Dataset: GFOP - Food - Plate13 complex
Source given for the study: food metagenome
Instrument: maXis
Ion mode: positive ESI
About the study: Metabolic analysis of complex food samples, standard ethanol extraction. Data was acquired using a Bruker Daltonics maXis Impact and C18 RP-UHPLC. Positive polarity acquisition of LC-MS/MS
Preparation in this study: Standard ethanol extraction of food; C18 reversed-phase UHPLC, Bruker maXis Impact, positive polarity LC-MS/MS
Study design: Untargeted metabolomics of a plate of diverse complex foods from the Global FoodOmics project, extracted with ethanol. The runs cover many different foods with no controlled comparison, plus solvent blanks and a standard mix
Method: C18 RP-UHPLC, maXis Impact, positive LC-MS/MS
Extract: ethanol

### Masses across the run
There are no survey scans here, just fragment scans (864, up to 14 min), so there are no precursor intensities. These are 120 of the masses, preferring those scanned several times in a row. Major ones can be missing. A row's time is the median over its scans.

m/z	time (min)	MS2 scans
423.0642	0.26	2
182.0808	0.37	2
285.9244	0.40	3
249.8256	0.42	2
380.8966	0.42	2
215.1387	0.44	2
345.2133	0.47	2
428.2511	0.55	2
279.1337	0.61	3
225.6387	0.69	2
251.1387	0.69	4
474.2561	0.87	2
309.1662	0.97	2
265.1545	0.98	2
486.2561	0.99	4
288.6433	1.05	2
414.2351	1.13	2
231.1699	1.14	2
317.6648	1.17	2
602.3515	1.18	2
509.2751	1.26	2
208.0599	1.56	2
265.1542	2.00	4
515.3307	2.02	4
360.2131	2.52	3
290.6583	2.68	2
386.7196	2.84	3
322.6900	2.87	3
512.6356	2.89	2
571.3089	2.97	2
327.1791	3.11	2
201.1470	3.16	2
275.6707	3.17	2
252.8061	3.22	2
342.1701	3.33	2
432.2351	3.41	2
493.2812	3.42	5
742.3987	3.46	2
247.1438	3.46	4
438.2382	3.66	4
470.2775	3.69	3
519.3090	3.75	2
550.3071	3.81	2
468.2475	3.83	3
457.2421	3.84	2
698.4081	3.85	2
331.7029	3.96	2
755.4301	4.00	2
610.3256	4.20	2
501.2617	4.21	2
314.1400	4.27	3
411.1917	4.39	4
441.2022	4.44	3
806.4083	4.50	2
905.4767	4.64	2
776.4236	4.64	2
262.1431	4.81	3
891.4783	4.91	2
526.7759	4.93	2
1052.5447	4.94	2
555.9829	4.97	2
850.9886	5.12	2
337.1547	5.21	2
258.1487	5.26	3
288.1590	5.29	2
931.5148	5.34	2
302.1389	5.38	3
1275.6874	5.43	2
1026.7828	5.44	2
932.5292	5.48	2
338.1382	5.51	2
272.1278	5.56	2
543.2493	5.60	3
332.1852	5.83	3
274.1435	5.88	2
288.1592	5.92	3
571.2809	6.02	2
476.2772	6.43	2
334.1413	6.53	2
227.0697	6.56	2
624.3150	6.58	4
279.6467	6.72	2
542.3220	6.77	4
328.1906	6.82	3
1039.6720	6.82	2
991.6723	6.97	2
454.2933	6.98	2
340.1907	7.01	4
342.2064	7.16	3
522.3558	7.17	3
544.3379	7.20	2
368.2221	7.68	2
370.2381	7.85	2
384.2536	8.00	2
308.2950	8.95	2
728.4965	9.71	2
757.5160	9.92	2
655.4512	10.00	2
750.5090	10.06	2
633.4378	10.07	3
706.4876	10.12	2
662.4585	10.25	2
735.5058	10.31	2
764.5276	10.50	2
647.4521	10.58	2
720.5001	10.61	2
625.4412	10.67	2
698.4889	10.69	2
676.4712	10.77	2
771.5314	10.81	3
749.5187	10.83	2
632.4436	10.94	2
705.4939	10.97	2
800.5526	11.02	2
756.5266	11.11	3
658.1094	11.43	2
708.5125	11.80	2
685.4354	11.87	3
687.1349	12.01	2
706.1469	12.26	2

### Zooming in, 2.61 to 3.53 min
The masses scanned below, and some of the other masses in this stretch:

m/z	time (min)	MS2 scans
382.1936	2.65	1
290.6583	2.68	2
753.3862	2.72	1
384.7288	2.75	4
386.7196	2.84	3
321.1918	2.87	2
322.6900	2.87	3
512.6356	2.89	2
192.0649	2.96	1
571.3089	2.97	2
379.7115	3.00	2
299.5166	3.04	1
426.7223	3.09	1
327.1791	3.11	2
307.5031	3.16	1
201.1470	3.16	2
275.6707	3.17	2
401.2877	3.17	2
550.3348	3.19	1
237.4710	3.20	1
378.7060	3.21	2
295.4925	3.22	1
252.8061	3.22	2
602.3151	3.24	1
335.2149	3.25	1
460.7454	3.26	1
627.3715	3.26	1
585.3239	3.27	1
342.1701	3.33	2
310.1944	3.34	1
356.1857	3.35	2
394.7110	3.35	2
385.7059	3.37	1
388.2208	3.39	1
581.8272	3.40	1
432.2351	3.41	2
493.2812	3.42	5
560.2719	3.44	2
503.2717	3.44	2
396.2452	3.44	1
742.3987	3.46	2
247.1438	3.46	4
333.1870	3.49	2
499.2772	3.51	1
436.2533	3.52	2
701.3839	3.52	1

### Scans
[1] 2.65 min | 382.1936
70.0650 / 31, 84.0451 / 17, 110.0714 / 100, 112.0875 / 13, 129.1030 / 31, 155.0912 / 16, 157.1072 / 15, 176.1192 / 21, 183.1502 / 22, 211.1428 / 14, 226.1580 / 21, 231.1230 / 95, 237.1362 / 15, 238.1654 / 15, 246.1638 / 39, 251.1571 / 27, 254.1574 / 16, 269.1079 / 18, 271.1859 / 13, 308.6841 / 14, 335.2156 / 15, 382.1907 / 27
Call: Likely formula C16H29N3O6 ([M+Na]+, ion C16H29N3NaO6+). This ion alone may not settle the call. Estimated probability 0.75.
Assigned peaks:
  382.1907 C16H29N3NaO6+ (precursor)
  238.1654 C10H24NO5+ (C6H5N2NaO lost)
  231.1230 C11H19O5+ (C5H10N3NaO lost)
  211.1428 C11H19N2O2+ (C5H10NNaO4 lost)
  176.1192 C12H16O+•
  112.0875 C5H10N3+
  110.0714 C5H8N3+
  84.0451 C4H6NO+
  70.0650 C4H8N+

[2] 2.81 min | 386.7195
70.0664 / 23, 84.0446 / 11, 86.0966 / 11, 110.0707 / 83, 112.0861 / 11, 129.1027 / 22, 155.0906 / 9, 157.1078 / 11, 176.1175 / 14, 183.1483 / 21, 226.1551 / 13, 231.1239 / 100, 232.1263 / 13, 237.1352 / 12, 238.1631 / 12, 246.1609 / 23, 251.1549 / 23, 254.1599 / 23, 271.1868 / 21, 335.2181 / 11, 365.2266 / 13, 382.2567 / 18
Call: Small ions: 157.1078 C6H13N4O+, 129.1027 C6H13N2O+, 112.0861 C5H10N3+, 110.0707 C5H8N3+, 86.0966 C5H12N+, 84.0446 C4H6NO+. No confident formula. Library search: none.

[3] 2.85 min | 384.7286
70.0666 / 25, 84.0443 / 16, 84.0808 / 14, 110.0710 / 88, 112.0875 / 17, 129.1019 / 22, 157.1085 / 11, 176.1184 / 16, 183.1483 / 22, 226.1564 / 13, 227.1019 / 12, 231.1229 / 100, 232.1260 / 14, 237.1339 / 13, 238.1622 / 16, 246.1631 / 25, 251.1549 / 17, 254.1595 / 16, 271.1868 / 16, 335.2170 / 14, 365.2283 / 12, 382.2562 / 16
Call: Small ions: 84.0808 C5H10N+, 84.0443 C4H6NO+. No confident formula. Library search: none.

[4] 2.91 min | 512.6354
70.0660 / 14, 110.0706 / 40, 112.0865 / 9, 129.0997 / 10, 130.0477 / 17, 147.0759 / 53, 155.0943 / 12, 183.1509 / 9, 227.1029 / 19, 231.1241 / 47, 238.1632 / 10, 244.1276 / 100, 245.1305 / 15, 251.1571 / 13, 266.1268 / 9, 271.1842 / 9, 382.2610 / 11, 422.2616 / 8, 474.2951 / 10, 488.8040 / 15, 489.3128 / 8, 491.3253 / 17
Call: Small ions: 147.0759 C5H11N2O3+, 112.0865 C5H10N3+, 110.0706 C5H8N3+. No confident formula. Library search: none.

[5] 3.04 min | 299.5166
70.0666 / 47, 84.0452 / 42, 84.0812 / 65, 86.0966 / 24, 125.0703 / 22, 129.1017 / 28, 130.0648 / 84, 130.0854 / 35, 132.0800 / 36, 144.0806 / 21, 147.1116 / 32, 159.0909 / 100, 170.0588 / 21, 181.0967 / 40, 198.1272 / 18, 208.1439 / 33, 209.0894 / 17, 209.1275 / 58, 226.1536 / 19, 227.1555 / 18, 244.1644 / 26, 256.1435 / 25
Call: Small ions: 86.0966 C5H12N+, 84.0812 C5H10N+. No confident formula. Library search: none.

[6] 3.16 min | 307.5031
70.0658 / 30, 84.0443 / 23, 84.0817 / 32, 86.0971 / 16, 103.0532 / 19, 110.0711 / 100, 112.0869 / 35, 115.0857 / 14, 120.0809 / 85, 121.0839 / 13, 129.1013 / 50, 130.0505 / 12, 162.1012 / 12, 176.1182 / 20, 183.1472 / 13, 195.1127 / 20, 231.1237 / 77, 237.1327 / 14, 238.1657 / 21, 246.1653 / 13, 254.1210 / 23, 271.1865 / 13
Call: Small ions: 103.0532 C8H7+, 86.0971 C5H12N+, 84.0443 C4H6NO+, 70.0658 C4H8N+. No confident formula. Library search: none.

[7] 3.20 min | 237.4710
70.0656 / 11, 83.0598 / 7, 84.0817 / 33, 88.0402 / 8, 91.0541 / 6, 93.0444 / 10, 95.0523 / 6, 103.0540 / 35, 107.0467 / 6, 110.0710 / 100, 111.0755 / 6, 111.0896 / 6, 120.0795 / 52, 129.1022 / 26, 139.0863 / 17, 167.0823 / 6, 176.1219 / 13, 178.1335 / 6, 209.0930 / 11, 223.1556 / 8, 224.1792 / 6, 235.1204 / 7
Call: No confident formula. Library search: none.

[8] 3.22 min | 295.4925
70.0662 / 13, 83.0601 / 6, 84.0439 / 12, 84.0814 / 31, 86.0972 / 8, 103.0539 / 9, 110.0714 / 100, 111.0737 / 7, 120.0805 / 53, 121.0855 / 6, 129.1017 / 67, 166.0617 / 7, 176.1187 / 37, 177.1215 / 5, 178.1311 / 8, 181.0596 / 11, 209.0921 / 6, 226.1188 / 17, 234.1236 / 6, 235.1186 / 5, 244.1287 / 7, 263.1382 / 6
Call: Small ions: 86.0972 C5H12N+, 84.0814 C5H10N+, 84.0439 C4H6NO+, 83.0601 C4H7N2+. No confident formula. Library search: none.

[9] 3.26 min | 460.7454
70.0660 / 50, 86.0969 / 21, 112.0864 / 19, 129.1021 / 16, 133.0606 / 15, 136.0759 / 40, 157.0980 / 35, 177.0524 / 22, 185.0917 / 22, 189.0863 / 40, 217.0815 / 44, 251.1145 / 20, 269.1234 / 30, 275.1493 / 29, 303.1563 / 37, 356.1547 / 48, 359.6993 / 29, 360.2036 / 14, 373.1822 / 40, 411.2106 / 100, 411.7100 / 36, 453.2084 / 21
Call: Small ions: 136.0759 C8H10NO+, 129.1021 C6H13N2O+, 112.0864 C5H10N3+, 86.0969 C5H12N+. No confident formula. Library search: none.

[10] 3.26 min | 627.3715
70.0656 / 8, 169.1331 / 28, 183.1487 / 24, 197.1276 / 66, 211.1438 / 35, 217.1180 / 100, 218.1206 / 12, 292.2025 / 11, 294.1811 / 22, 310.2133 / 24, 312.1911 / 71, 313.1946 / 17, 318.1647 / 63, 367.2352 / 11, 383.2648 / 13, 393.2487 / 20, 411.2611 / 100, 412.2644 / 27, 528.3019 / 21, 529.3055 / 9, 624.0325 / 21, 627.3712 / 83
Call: [M+H]+ of C29H50N6O9; a weak lead is CCC(C)C(NC(=O)C1CCCN1C(=O)C(N)C(C)C)C(=O)NC(C(=O)N1CCCC1C(=O)NC(C(=O)O)C(C)O)C(C)O or something close to it. Estimated probability 0.52. Class: Polypeptides.
Assigned peaks:
  627.3712 C29H51N6O9+ (precursor)
  528.3019 C24H42N5O8+ (C5H9NO lost)
  318.1647 C13H24N3O6+
  312.1911 C15H26N3O4+
  294.1811 C15H24N3O3+
  211.1438 C11H19N2O2+
  197.1276 C10H17N2O2+
  183.1487 C10H19N2O+
  169.1331 C9H17N2O+
  70.0656 C4H8N+
Chance of each structure for C29H50N6O9 [M+H]+:
  CCC(C)C(NC(=O)C1CCCN1C(=O)C(N)C(C)C)C(=O)NC(C(=O)N1CCCC1C(=O)NC(C(=O)O)C(C)O)C(C)O, p=0.38
  CC(C)CC(NC(=O)C1CCCN1C(=O)C(N)C(C)C)C(=O)NC(C(=O)N1CCCC1C(=O)NC(C(=O)O)C(C)O)C(C)O (in silico), p=0.04
  other, p=0.58

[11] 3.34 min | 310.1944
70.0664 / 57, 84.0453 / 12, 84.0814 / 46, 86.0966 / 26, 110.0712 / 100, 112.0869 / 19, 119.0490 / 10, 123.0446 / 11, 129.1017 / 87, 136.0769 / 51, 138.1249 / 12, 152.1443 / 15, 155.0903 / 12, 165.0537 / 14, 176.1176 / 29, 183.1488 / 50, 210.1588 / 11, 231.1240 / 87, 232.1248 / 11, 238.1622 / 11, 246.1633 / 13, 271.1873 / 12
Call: Small ions: 86.0966 C5H12N+, 84.0814 C5H10N+. No confident formula. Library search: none.

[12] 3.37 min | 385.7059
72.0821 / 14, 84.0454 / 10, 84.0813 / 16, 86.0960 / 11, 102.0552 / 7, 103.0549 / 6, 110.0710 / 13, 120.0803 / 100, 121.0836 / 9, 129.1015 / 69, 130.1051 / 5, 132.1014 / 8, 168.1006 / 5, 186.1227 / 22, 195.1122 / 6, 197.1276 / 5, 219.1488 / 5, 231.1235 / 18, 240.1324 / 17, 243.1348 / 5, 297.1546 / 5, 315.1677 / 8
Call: Small ions: 120.0803 C8H10N+, 103.0549 C8H7+, 102.0552 C4H8NO2+, 86.0960 C5H12N+, 84.0813 C5H10N+. No confident formula. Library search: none.

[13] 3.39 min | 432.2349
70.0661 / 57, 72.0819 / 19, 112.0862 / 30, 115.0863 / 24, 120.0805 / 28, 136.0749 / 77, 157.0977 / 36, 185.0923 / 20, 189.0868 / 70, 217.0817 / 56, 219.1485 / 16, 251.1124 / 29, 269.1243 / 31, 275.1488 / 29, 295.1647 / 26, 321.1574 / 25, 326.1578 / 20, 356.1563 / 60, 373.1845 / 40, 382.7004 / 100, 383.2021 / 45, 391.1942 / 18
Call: Small ions: 120.0805 C8H10N+, 115.0863 C5H11N2O+, 112.0862 C5H10N3+. No confident formula. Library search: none.

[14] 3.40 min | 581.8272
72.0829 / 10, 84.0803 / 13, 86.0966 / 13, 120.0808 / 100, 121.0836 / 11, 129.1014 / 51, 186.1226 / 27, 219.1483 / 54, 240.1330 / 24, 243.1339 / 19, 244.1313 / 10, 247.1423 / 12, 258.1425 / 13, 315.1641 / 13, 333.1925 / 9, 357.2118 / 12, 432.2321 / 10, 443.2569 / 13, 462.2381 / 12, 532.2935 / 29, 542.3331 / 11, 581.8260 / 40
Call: Small ions: 120.0808 C8H10N+, 86.0966 C5H12N+, 84.0803 C5H10N+. No confident formula. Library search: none.

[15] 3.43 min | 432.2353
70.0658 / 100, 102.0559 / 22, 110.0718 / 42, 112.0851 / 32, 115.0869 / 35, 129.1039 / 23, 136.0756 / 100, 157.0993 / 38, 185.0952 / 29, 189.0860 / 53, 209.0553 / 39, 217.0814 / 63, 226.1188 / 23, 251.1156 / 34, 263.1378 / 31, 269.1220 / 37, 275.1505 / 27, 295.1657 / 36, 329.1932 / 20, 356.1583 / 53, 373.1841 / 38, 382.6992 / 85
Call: Small ions: 136.0756 C8H10NO+, 115.0869 C5H11N2O+, 70.0658 C4H8N+. No confident formula. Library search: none.

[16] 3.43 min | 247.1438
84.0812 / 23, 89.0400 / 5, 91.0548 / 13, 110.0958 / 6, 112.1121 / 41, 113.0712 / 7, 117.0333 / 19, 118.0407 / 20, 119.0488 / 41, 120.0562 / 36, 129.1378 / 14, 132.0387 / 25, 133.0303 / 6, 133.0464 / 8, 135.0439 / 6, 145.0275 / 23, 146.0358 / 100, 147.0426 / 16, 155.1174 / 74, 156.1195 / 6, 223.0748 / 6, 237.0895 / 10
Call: Ranked ion formulas (unconfirmed): C14H19N2O2+ 0.72. Assuming C14H19N2O2+: assigned ions: 155.1174 C8H15N2O+, 145.0275 C9H5O2+, 135.0439 C8H7O2+, 119.0488 C8H7O+, 117.0333 C8H5O+, 113.0712 C5H9N2O+, 112.1121 C7H14N+, 110.0958 C7H12N+, 91.0548 C7H7+, 84.0812 C5H10N+. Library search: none.

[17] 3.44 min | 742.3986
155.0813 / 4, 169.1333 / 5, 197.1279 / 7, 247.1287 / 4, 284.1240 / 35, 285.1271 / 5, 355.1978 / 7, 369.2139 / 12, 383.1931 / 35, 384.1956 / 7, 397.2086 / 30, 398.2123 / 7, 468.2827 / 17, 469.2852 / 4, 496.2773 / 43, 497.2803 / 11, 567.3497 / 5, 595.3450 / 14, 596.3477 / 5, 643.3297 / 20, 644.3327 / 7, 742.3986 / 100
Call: [M+H]+ of C33H55N7O12; a weak lead is CCC(C)C(NC(=O)C(CCC(=O)O)NC(=O)CNC(=O)C1CCCN1C(=O)C(N)C(C)C)C(=O)NC(C(=O)NC(CCC(=O)O)C(=O)O)C(C)C or something close to it. Estimated probability 0.62.
Assigned peaks:
  742.3986 C33H56N7O12+ (precursor)
  643.3297 C28H47N6O11+ (C5H9NO lost)
  496.2773 C23H38N5O7+
  355.1978 C16H27N4O5+
  197.1279 C10H17N2O2+
  169.1333 C9H17N2O+
  155.0813 C7H11N2O2+

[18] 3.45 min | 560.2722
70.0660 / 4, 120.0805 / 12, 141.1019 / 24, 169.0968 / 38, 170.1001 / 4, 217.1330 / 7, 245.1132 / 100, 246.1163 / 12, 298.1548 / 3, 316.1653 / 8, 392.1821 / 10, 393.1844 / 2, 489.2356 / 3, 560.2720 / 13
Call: [M+H]+ of C27H37N5O8; probably CC(N)C(=O)N1CCCC1C(=O)NC(Cc1ccccc1)C(=O)N1CCCC1C(=O)NC(CCC(=O)O)C(=O)O or a near isomer. Estimated probability 0.78. Class: Polypeptides.
Assigned peaks:
  560.2720 C27H38N5O8+ (precursor)
  316.1653 C17H22N3O3+
  245.1132 C10H17N2O5+
  217.1330 C13H17N2O+
  169.0968 C8H13N2O2+
  141.1019 C7H13N2O+
  120.0805 C8H10N+

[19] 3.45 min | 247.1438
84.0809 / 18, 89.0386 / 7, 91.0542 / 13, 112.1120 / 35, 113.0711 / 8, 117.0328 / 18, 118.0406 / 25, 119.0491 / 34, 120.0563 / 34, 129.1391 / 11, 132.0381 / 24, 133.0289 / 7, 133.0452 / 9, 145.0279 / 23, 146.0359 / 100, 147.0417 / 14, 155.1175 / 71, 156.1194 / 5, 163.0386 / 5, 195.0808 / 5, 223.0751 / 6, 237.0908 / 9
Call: Ranked ion formulas (unconfirmed): C14H19N2O2+ 0.72. Assuming C14H19N2O2+: fragments: 155.1175 C8H15N2O+, 145.0279 C9H5O2+, 133.0289 C8H5O2+, 119.0491 C8H7O+, 117.0328 C8H5O+, 113.0711 C5H9N2O+, 112.1120 C7H14N+, 91.0542 C7H7+, 89.0386 C7H5+, 84.0809 C5H10N+. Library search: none.

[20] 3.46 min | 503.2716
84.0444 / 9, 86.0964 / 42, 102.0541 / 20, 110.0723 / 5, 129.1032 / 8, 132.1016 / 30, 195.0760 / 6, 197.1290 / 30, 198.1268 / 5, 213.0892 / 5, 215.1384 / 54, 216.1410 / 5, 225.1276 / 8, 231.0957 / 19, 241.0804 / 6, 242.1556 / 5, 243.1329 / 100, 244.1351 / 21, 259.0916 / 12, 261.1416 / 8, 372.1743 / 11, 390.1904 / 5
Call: [M+H]+ of C22H38N4O9; a weak lead is CC(C)CC(N)C(=O)NC(CCC(=O)O)C(=O)NC(CCC(=O)O)C(=O)NC(CC(C)C)C(=O)O or something close to it. Estimated probability 0.52. Class: Polypeptides.
Assigned peaks:
  390.1904 C21H28NO6+
  372.1743 C16H26N3O7+ (C6H13NO2 lost)
  259.0916 C10H15N2O6+
  243.1329 C11H19N2O4+
  241.0804 C10H13N2O5+
  231.0957 C9H15N2O5+
  225.1276 C16H17O+
  215.1384 C10H19N2O3+
  198.1268 C14H16N+
  197.1290 C10H17N2O2+
  195.0760 C9H11N2O3+
  132.1016 C6H14NO2+
  102.0541 C4H8NO2+
  86.0964 C5H12N+
  84.0444 C4H6NO+
Chance of each structure for C22H38N4O9 [M+H]+:
  CC(C)CC(N)C(=O)NC(CCC(=O)O)C(=O)NC(CCC(=O)O)C(=O)NC(CC(C)C)C(=O)O, p=0.34
  other, p=0.66

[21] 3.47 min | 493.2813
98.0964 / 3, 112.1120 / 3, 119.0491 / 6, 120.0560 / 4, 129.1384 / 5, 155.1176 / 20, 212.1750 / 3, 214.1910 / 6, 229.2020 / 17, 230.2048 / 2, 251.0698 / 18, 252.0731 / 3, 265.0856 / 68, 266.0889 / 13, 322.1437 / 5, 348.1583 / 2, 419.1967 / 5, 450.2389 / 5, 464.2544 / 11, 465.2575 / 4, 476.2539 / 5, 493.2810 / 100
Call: [M+H]+ of C28H36N4O4; a weak lead is O=C1C2c3cc(ccc3OC2c2ccc(O)cc2)C2CC(O)=NCCCN1CCCCNCCCN2 or something close to it. Estimated probability 0.51.
Assigned peaks:
  493.2810 C28H37N4O4+ (precursor)
  476.2539 C28H34N3O4+ (NH3 lost)
  464.2544 C27H34N3O4+ (CH3N lost)
  450.2389 C26H32N3O4+ (C2H5N lost)
  419.1967 C25H27N2O4+ (C3H10N2 lost)
  322.1437 C20H20NO3+ (C8H17N3O lost)
  265.0856 C17H13O3+
  251.0698 C16H11O3+
  229.2020 C11H25N4O+
  214.1910 C11H24N3O+
  212.1750 C11H22N3O+
  155.1176 C8H15N2O+
  129.1384 C7H17N2+
  120.0560 C6H6N3+
  119.0491 C8H7O+
  112.1120 C7H14N+
  98.0964 C6H12N+
Chance of each structure for C28H36N4O4 [M+H]+:
  O=C1C2c3cc(ccc3OC2c2ccc(O)cc2)C2CC(O)=NCCCN1CCCCNCCCN2, p=0.35
  O=C1CC2NCCCNCCCCN(CCCN1)C(=O)C=Cc1ccc(O)c(c1)Oc1ccc2cc1, p=0.12
  O=C1CC2NCCCNCCCCN(CCCN1)C(=O)C1c3c(cccc32)OC1c1ccc(O)cc1, p=0.11
  O=C1CC2NCCCCNCCCN(CCCN1)C(=O)C1c3cc2ccc3OC1c1ccc(O)cc1, p=0.06
  other, p=0.36

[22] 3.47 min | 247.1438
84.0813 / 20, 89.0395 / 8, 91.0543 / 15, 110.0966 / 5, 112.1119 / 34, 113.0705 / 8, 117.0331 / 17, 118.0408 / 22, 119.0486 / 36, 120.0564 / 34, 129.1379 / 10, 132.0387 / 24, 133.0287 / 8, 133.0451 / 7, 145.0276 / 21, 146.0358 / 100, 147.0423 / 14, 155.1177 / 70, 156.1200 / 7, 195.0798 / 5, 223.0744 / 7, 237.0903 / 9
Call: Ranked ion formulas (unconfirmed): C14H19N2O2+ 0.70. Assuming C14H19N2O2+: fragment formulas: 155.1177 C8H15N2O+, 145.0276 C9H5O2+, 133.0287 C8H5O2+, 119.0486 C8H7O+, 117.0331 C8H5O+, 113.0705 C5H9N2O+, 112.1119 C7H14N+, 110.0966 C7H12N+, 91.0543 C7H7+, 84.0813 C5H10N+. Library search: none.

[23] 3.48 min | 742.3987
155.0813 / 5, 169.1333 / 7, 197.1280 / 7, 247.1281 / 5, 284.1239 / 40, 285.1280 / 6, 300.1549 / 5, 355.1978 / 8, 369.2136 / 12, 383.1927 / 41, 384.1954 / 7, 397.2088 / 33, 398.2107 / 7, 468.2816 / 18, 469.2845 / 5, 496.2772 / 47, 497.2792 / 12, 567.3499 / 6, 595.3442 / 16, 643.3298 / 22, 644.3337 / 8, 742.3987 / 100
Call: [M+H]+ of C33H55N7O12; a weak lead is CCC(C)C(NC(=O)C(CCC(=O)O)NC(=O)CNC(=O)C1CCCN1C(=O)C(N)C(C)C)C(=O)NC(C(=O)NC(CCC(=O)O)C(=O)O)C(C)C or something close to it. Estimated probability 0.62.
Assigned peaks:
  742.3987 C33H56N7O12+ (precursor)
  643.3298 C28H47N6O11+ (C5H9NO lost)
  496.2772 C23H38N5O7+
  383.1927 C17H27N4O6+
  355.1978 C16H27N4O5+
  197.1280 C10H17N2O2+
  169.1333 C9H17N2O+
  155.0813 C7H11N2O2+

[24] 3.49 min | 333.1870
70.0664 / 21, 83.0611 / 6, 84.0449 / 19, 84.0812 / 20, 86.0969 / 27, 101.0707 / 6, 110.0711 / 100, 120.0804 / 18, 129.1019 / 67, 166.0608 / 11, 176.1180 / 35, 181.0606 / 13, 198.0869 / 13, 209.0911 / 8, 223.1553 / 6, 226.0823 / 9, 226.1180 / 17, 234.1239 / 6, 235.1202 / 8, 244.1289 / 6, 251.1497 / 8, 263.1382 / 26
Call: Small ions: 120.0804 C8H10N+, 101.0707 C4H9N2O+, 86.0969 C5H12N+, 84.0812 C5H10N+, 84.0449 C4H6NO+, 83.0611 C4H7N2+. No confident formula. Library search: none.

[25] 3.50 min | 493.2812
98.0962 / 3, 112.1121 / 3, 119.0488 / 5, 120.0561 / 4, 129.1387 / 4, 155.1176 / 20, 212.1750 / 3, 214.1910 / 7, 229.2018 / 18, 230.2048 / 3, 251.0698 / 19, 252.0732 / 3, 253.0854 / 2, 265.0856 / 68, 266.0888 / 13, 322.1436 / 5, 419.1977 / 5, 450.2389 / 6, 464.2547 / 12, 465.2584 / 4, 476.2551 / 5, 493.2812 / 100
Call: [M+H]+ of C28H36N4O4; a weak lead is O=C1C2c3cc(ccc3OC2c2ccc(O)cc2)C2CC(O)=NCCCN1CCCCNCCCN2 or something close to it. Estimated probability 0.51.
Assigned peaks:
  493.2812 C28H37N4O4+ (precursor)
  476.2551 C28H34N3O4+ (NH3 lost)
  464.2547 C27H34N3O4+ (CH3N lost)
  450.2389 C26H32N3O4+ (C2H5N lost)
  419.1977 C25H27N2O4+ (C3H10N2 lost)
  322.1436 C20H20NO3+ (C8H17N3O lost)
  265.0856 C17H13O3+
  251.0698 C16H11O3+
  229.2018 C11H25N4O+
  214.1910 C11H24N3O+
  212.1750 C11H22N3O+
  155.1176 C8H15N2O+
  129.1387 C7H17N2+
  120.0561 C6H6N3+
  119.0488 C8H7O+
Chance of each structure for C28H36N4O4 [M+H]+:
  O=C1C2c3cc(ccc3OC2c2ccc(O)cc2)C2CC(O)=NCCCN1CCCCNCCCN2, p=0.35
  O=C1CC2NCCCNCCCCN(CCCN1)C(=O)C=Cc1ccc(O)c(c1)Oc1ccc2cc1, p=0.12
  O=C1CC2NCCCNCCCCN(CCCN1)C(=O)C1c3c(cccc32)OC1c1ccc(O)cc1, p=0.11
  O=C1CC2NCCCCNCCCN(CCCN1)C(=O)C1c3cc2ccc3OC1c1ccc(O)cc1, p=0.06
  other, p=0.36

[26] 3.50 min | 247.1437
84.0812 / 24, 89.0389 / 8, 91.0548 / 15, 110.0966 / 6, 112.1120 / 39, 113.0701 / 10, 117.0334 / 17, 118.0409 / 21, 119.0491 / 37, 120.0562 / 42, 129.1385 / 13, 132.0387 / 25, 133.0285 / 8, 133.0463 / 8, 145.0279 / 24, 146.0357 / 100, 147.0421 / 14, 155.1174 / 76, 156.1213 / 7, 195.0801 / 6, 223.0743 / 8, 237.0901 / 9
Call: Ranked ion formulas (unconfirmed): C14H19N2O2+ 0.71. Assuming C14H19N2O2+: peaks explained: 155.1174 C8H15N2O+, 145.0279 C9H5O2+, 133.0285 C8H5O2+, 119.0491 C8H7O+, 117.0334 C8H5O+, 113.0701 C5H9N2O+, 112.1120 C7H14N+, 110.0966 C7H12N+, 91.0548 C7H7+, 89.0389 C7H5+, 84.0812 C5H10N+. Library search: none.

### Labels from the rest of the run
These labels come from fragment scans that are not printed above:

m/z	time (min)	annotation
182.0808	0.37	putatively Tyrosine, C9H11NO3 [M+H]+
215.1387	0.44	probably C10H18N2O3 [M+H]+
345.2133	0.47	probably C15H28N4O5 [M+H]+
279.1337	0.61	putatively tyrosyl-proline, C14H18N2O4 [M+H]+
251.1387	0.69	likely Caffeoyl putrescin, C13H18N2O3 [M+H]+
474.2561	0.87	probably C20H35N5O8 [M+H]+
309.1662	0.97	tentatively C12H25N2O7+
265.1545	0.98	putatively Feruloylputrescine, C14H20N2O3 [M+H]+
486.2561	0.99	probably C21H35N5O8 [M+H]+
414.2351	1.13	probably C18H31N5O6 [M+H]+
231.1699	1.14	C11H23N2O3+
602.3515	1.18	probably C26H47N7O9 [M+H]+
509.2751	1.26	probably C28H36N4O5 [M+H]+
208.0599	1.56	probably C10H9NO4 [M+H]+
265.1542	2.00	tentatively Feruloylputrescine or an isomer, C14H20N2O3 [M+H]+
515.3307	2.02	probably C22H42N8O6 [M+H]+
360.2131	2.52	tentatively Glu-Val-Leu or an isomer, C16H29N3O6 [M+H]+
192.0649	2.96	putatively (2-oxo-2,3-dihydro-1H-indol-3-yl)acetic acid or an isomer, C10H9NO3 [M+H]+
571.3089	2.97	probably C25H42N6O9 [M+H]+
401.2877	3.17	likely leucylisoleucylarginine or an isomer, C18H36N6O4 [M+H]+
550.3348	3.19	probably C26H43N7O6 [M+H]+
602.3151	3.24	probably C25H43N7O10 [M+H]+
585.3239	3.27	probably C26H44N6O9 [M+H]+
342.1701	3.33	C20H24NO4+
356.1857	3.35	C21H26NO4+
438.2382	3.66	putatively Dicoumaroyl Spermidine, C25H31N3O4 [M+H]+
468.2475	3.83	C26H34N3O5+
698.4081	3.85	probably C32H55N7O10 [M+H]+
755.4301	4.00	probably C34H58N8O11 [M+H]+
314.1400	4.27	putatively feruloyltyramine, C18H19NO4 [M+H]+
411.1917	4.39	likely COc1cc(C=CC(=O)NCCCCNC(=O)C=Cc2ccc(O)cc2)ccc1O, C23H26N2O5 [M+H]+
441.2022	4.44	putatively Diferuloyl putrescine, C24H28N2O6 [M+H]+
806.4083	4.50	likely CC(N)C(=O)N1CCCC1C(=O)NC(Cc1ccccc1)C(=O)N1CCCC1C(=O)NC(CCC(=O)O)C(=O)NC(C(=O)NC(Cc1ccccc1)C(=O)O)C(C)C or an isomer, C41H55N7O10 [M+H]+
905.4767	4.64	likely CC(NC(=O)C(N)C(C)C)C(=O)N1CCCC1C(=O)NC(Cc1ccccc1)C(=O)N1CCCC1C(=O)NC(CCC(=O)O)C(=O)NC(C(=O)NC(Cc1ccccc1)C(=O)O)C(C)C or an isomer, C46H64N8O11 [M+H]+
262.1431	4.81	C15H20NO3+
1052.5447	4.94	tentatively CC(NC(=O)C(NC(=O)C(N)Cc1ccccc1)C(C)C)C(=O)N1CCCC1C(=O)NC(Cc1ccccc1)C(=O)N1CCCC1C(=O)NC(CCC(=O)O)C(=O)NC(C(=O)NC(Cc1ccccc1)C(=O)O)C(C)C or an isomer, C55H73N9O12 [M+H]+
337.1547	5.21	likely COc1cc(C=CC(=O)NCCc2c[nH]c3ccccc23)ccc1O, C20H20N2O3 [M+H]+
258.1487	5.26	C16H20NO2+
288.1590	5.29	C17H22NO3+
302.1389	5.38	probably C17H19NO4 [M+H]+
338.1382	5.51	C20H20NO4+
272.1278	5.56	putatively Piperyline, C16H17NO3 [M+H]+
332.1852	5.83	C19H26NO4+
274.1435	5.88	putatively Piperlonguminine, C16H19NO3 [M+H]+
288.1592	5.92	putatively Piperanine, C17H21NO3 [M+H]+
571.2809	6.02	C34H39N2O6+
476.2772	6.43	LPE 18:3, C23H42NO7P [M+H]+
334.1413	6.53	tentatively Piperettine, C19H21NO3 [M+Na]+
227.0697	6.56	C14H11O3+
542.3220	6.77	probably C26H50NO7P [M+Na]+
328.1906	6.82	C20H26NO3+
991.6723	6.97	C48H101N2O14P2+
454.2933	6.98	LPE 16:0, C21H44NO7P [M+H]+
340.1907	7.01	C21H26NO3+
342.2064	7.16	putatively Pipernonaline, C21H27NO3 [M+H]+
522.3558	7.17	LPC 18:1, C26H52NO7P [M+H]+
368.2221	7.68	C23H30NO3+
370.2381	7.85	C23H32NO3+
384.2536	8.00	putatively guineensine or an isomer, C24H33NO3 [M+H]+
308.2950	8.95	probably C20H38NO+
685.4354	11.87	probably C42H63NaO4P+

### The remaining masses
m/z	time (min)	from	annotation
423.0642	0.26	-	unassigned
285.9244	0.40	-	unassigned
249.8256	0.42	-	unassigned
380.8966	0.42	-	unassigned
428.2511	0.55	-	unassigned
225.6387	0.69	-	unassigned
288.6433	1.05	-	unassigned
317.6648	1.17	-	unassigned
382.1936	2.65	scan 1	probably C16H29N3O6 [M+Na]+
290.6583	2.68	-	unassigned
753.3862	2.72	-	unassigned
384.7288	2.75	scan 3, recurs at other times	unassigned (perhaps background, or a peak's tail)
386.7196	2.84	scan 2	unassigned
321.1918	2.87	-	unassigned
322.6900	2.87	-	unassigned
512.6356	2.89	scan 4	unassigned
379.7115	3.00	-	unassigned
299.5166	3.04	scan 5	unassigned
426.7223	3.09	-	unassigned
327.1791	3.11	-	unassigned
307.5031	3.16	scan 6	unassigned
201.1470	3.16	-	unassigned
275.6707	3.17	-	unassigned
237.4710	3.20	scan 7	unassigned
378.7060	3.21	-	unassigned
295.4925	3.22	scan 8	unassigned
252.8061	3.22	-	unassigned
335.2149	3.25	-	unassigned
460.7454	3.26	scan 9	unassigned
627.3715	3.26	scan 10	tentatively CCC(C)C(NC(=O)C1CCCN1C(=O)C(N)C(C)C)C(=O)NC(C(=O)N1CCCC1C(=O)NC(C(=O)O)C(C)O)C(C)O or an isomer, C29H50N6O9 [M+H]+
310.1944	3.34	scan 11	unassigned
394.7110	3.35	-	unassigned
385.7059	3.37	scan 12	unassigned
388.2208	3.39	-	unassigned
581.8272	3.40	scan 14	unassigned
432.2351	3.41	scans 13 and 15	unassigned
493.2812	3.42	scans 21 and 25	tentatively O=C1C2c3cc(ccc3OC2c2ccc(O)cc2)C2CC(O)=NCCCN1CCCCNCCCN2 or an isomer, C28H36N4O4 [M+H]+
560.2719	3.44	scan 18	likely CC(N)C(=O)N1CCCC1C(=O)NC(Cc1ccccc1)C(=O)N1CCCC1C(=O)NC(CCC(=O)O)C(=O)O or an isomer, C27H37N5O8 [M+H]+
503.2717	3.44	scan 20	tentatively CC(C)CC(N)C(=O)NC(CCC(=O)O)C(=O)NC(CCC(=O)O)C(=O)NC(CC(C)C)C(=O)O or an isomer, C22H38N4O9 [M+H]+
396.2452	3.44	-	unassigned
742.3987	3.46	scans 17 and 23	tentatively CCC(C)C(NC(=O)C(CCC(=O)O)NC(=O)CNC(=O)C1CCCN1C(=O)C(N)C(C)C)C(=O)NC(C(=O)NC(CCC(=O)O)C(=O)O)C(C)C or an isomer, C33H55N7O12 [M+H]+
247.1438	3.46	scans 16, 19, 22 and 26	unassigned
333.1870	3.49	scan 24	unassigned
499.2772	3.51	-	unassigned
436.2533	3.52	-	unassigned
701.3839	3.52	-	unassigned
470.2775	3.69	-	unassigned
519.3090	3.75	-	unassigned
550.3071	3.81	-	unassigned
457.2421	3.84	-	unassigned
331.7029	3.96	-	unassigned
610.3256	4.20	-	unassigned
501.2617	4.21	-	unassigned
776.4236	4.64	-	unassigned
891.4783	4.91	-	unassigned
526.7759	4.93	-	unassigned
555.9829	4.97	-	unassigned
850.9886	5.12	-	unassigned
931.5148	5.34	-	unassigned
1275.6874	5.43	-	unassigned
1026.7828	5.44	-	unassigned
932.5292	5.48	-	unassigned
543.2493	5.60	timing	probably [2M+H]+ of the molecule that gives 272.1278 (putatively Piperyline)
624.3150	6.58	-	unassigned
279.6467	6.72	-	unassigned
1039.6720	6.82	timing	probably [2M+H]+ of the molecule that gives 542.3220 (C26H50NO7P)
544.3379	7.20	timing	probably [M+Na]+ of the molecule that gives 522.3558 (LPC 18:1)
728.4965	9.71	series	probably a PEG-type polymer or detergent, one of a series with steps of C2H4O
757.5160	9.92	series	probably a PEG-type polymer or detergent, one of a series with steps of C2H4O
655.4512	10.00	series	probably a PEG-type polymer or detergent, one of a series with steps of C2H4O
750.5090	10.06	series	probably a PEG-type polymer or detergent, one of a series with steps of C2H4O
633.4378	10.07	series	probably a PEG-type polymer or detergent, one of a series with steps of C2H4O
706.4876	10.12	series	probably a PEG-type polymer or detergent, one of a series with steps of C2H4O
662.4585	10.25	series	probably a PEG-type polymer or detergent, one of a series with steps of C2H4O
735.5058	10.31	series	probably a PEG-type polymer or detergent, one of a series with steps of C2H4O
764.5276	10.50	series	probably a PEG-type polymer or detergent, one of a series with steps of C2H4O
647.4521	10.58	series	probably a PEG-type polymer or detergent, one of a series with steps of C2H4O
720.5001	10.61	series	probably a PEG-type polymer or detergent, one of a series with steps of C2H4O
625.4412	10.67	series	probably a PEG-type polymer or detergent, one of a series with steps of C2H4O
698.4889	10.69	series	probably a PEG-type polymer or detergent, one of a series with steps of C2H4O
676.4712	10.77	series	probably a PEG-type polymer or detergent, one of a series with steps of C2H4O
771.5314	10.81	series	probably a PEG-type polymer or detergent, one of a series with steps of C2H4O
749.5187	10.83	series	probably a PEG-type polymer or detergent, one of a series with steps of C2H4O
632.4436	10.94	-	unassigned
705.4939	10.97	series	probably a PEG-type polymer or detergent, one of a series with steps of C2H4O
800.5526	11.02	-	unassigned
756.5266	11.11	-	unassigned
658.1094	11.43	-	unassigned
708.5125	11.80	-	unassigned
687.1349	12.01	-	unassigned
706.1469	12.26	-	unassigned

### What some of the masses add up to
- At 5.56 min, 2 masses probably come from one molecule, putatively Piperyline (C16H17NO3): 272.1278 [M+H]+ and 543.2493 [2M+H]+.
- At 6.77 min, 2 masses probably come from one molecule, C26H50NO7P: 542.3220 [M+Na]+ and 1039.6720 [2M+H]+.
- At 7.17 min, 2 masses probably come from one molecule, LPC 18:1 (C26H52NO7P): 522.3558 [M+H]+ and 544.3379 [M+Na]+.